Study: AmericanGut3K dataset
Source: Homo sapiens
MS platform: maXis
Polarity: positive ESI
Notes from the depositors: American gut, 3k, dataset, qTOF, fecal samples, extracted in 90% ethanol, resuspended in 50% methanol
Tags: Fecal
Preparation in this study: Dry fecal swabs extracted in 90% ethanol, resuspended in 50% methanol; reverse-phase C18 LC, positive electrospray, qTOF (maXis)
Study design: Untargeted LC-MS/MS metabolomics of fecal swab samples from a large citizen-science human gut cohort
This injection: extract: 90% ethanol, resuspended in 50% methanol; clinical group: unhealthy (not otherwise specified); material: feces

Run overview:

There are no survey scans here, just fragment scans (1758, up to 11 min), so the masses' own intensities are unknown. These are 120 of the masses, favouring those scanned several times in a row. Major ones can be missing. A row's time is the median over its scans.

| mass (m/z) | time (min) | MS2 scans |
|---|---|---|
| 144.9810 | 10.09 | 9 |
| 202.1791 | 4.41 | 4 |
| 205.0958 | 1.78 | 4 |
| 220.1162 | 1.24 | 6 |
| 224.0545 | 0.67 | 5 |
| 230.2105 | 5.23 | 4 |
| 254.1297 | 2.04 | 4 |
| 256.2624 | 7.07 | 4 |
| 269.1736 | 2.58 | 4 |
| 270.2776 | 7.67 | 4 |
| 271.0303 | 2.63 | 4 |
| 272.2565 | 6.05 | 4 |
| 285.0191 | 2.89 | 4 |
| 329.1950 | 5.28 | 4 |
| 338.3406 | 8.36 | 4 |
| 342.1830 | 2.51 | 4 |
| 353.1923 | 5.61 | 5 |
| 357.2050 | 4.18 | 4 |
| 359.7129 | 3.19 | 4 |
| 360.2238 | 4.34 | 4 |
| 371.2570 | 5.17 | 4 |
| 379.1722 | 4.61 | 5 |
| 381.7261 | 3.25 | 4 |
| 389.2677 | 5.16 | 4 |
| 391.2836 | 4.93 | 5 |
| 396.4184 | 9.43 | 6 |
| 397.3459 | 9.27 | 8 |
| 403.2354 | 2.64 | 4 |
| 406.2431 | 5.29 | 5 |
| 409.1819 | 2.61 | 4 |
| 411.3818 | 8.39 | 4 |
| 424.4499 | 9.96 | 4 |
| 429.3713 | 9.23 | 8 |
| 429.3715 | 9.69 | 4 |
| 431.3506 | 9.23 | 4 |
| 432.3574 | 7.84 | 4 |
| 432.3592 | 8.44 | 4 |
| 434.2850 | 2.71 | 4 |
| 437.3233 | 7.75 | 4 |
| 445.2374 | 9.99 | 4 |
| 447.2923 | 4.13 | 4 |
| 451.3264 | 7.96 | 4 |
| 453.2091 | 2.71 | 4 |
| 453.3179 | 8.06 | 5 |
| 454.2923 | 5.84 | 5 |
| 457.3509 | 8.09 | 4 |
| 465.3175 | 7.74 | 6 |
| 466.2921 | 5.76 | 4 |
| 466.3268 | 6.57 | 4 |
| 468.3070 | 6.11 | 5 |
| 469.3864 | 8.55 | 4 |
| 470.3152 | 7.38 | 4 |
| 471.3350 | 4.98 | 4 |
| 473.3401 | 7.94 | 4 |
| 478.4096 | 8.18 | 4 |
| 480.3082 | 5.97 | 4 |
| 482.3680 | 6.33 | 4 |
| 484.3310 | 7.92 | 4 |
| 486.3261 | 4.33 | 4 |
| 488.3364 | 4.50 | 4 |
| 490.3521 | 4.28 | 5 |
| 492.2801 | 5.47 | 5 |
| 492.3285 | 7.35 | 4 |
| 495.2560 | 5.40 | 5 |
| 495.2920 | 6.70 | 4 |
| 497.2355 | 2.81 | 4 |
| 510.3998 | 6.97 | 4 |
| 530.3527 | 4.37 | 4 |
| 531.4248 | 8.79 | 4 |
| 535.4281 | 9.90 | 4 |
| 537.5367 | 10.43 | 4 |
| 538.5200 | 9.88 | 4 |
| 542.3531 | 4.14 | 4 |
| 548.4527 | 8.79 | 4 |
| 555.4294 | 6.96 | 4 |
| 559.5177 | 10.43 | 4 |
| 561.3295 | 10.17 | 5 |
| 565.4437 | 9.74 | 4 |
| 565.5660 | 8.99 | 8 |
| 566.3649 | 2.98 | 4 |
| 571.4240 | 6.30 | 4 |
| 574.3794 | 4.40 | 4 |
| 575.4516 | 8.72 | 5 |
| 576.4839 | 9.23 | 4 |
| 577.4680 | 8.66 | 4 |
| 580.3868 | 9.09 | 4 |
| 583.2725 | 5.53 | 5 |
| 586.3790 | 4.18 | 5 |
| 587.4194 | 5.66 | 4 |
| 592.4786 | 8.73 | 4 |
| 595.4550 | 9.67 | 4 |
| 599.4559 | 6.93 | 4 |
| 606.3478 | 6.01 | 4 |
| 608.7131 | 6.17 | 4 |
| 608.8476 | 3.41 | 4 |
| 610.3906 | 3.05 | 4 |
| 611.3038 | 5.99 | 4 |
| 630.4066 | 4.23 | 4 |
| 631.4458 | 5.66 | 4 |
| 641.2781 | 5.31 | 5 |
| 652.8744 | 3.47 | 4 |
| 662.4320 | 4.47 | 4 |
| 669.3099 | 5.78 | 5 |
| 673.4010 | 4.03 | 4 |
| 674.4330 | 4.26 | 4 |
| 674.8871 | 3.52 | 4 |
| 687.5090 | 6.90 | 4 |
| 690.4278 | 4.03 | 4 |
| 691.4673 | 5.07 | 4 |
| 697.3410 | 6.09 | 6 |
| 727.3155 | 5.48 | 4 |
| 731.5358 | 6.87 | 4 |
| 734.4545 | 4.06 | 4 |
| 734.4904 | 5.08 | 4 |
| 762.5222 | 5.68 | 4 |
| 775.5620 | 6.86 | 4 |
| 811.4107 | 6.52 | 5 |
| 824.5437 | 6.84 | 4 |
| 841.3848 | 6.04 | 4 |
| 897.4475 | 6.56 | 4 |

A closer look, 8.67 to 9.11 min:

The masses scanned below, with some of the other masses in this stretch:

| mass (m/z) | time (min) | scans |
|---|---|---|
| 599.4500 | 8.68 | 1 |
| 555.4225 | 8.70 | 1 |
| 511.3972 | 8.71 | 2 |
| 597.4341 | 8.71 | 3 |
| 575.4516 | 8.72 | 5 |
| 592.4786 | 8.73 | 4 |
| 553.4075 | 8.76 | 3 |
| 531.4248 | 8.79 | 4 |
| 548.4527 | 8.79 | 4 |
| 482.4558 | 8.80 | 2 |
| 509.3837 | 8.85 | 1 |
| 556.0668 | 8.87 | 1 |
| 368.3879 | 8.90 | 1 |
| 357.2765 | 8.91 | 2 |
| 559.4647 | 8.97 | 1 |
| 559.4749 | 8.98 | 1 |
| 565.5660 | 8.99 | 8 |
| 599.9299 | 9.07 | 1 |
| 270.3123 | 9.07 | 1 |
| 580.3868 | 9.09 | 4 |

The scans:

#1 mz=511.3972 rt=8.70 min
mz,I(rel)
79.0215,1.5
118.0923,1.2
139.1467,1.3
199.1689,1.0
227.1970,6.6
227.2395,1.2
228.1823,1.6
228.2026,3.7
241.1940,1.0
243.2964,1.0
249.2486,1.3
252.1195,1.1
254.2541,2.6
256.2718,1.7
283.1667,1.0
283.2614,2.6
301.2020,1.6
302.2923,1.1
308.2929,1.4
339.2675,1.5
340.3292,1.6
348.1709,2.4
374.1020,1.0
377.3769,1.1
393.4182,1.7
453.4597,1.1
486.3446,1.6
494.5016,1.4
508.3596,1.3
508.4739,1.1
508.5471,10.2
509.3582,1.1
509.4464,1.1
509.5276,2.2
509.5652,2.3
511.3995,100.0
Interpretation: Tentative composition C28H56NaO6+.

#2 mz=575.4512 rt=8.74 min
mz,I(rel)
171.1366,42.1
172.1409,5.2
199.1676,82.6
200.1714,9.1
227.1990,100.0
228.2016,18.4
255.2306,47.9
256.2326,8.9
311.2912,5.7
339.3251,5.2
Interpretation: Tentative composition C32H63O8+.
Candidates for C32H62O8 [M+H]+, with the chance of each: CCCCCCCCCCCCCC(=O)OCCOCCOCCOCCOCCOC(=O)CCCCCCC (in silico) 0.16; other 0.84
Peak assignments: 171.1366: C10H19O2+; 199.1676: C12H23O2+; 227.1990: C14H27O2+; 255.2306: C16H31O2+; 339.3251: C22H43O2+

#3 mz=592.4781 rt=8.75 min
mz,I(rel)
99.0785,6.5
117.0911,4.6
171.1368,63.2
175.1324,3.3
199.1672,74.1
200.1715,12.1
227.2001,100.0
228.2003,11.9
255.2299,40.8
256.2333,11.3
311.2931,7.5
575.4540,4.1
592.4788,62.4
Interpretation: Tentative composition C32H66NO8+. This ion alone may not settle the call.
Peak assignments: 117.0911: C6H13O2+; 171.1368: C10H19O2+; 227.2001: C14H27O2+; 255.2299: C16H31O2+; 311.2931: C20H39O2+; 575.4540: C32H63O8+ (loss of NH3); 592.4788: C32H66NO8+ precursor

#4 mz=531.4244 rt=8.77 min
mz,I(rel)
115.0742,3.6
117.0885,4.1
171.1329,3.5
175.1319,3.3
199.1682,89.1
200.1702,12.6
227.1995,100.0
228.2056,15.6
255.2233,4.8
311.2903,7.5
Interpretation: Composition C30H59O7+; not identified further. This scan alone may not settle the call.
Peak assignments: 199.1682: C12H23O2+; 227.1995: C14H27O2+

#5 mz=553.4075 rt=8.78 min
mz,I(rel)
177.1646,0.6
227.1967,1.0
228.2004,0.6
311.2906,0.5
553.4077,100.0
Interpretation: Composition C30H58NaO7+; not identified further. This ion alone may not settle the call.

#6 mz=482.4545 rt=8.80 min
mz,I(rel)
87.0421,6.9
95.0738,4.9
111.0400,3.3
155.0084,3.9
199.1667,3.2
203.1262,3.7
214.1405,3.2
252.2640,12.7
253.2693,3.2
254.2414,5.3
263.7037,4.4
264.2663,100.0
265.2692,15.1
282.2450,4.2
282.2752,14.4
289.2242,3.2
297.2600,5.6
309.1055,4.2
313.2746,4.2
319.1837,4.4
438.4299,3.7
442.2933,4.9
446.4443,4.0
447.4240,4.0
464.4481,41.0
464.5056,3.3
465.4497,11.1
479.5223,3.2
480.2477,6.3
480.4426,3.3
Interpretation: Tentative composition C30H60NO3+. This ion alone may not settle the call.
Peak assignments: 264.2663: C18H34N+; 313.2746: C19H37O3+ (loss of C11H23N); 464.4481: C30H58NO2+ (loss of H2O)

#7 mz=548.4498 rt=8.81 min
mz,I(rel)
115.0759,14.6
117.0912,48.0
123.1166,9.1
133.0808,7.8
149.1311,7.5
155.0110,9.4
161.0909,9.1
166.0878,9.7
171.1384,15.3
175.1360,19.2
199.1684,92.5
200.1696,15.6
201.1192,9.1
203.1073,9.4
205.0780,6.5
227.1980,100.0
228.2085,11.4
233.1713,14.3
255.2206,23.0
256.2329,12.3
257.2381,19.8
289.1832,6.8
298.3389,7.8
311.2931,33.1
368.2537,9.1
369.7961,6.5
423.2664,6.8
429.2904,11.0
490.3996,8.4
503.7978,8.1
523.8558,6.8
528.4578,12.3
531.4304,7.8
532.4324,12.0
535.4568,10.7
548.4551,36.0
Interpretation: Tentative composition C30H62NO7+. This scan alone may not settle the call.
Peak assignments: 115.0759: C6H11O2+; 117.0912: C6H13O2+; 123.1166: C9H15+; 149.1311: C11H17+; 171.1384: C10H19O2+; 175.1360: C12H17N+•; 199.1684: C12H23O2+; 203.1073: C13H15O2+; 311.2931: C20H39O2+; 548.4551: C30H62NO7+ precursor

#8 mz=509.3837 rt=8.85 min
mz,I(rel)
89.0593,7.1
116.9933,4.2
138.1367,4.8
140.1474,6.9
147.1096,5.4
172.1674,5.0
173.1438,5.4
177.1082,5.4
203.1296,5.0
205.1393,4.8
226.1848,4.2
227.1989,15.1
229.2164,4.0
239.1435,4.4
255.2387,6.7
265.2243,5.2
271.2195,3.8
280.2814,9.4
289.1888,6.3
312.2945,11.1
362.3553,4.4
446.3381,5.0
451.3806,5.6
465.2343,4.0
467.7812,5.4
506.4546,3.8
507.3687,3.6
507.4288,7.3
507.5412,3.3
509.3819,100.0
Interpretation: Tentative composition C30H53O6+. This scan alone may not settle the call.

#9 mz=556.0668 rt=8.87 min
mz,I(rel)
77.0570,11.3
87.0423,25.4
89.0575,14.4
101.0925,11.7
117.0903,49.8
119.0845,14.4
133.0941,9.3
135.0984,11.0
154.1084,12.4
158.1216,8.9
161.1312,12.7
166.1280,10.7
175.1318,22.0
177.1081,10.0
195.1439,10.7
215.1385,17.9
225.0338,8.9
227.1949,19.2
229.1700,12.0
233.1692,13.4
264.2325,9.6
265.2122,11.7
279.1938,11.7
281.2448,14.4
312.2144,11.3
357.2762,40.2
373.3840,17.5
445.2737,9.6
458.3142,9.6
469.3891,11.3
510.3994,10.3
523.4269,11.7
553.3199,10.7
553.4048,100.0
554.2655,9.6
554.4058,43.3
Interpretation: Fragments with one fitting formula: 119.0845 C9H11+. No confident formula. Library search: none.

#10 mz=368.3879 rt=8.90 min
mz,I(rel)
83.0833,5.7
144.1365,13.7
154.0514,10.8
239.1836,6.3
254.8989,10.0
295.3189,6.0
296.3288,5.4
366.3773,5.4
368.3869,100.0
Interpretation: Tentative composition C24H50NO+.

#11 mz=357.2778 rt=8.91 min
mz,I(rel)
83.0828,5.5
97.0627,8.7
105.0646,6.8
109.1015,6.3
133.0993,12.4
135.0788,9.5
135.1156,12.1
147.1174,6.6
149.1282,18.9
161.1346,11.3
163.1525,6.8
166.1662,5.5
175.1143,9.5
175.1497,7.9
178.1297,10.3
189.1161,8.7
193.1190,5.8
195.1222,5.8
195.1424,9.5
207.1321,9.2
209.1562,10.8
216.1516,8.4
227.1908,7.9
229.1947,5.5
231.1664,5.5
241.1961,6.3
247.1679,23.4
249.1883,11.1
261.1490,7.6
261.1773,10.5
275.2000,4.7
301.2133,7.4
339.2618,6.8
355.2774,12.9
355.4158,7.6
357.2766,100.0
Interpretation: Tentative composition C24H37O2+.

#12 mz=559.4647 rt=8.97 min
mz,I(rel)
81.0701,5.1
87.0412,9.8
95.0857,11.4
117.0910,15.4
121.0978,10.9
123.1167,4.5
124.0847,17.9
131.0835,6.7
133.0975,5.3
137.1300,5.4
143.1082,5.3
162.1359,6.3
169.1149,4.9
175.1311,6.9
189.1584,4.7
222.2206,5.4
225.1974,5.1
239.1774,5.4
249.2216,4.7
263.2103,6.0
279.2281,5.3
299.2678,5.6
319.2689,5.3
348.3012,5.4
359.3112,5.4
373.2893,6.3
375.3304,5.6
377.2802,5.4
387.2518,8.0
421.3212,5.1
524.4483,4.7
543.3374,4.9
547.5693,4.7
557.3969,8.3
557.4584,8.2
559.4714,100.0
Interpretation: Fragments with one fitting formula: 123.1167 C9H15+, 117.0910 C6H13O2+, 95.0857 C7H11+, 81.0701 C6H9+. No confident formula. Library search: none.

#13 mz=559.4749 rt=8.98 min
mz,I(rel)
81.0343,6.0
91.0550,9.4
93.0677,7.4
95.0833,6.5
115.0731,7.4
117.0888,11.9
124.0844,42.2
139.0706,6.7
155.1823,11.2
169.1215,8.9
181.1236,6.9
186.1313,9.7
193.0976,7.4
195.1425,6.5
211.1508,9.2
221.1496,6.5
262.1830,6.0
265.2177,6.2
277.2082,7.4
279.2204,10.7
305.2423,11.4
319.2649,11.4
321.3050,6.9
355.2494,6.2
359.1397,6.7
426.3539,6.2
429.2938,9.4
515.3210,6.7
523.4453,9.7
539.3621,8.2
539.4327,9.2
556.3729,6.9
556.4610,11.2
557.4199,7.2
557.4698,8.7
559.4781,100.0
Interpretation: Fragments with one fitting formula: 91.0550 C7H7+, 81.0343 C5H5O+. No confident formula. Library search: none.

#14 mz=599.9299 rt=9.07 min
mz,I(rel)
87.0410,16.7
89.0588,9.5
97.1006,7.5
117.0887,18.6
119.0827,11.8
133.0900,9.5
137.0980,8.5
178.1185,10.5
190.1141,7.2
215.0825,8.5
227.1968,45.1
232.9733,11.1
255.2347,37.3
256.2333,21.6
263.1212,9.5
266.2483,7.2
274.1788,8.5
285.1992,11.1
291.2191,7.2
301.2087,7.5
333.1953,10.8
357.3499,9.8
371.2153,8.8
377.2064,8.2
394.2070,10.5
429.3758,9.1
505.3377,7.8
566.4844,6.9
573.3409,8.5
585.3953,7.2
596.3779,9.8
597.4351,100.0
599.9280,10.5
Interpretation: Fragments with one fitting formula: 97.1006 C7H13+, 89.0588 C4H9O2+. No confident formula. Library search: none.

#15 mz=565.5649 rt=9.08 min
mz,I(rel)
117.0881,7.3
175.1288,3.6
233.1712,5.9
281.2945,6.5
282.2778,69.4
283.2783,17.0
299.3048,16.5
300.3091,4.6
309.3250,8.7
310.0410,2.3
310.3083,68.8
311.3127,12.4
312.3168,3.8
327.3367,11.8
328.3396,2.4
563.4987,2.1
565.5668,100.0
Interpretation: Likely N-[2-(hexadecanoylamino)ethyl]octadecanamide, CCCCCCCCCCCCCCCCCC(=O)NCCNC(=O)CCCCCCCCCCCCCCC or a close isomer (C36H72N2O2, [M+H]+).
Peak assignments: 281.2945: C18H37N2+; 282.2778: C18H36NO+; 299.3048: C18H39N2O+; 309.3250: C20H41N2+; 310.3083: C20H40NO+; 327.3367: C20H43N2O+; 565.5668: C36H73N2O2+ precursor

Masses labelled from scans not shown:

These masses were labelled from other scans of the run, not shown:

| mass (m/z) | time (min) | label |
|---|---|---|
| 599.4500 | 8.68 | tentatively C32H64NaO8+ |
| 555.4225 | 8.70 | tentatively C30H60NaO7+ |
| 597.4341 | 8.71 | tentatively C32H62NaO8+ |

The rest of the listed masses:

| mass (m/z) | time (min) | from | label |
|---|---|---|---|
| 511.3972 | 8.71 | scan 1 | tentatively C28H56NaO6+ |
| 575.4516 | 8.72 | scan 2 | tentatively C32H63O8+ |
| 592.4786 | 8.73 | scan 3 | tentatively C32H66NO8+ |
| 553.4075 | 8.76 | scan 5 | probably C30H58NaO7+ |
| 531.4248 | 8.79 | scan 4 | probably C30H59O7+ |
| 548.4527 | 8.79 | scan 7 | tentatively C30H62NO7+ |
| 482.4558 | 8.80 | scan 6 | tentatively C30H60NO3+ |
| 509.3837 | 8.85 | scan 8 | tentatively C30H53O6+ |
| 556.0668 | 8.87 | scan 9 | unknown |
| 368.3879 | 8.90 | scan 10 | tentatively C24H50NO+ |
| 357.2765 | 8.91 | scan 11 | tentatively C24H37O2+ |
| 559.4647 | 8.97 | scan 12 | unknown |
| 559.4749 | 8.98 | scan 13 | unknown |
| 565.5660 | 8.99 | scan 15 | likely N-[2-(hexadecanoylamino)ethyl]octadecanamide or an isomer, C36H72N2O2 [M+H]+, usually a lab contaminant |
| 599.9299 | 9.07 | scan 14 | unknown |
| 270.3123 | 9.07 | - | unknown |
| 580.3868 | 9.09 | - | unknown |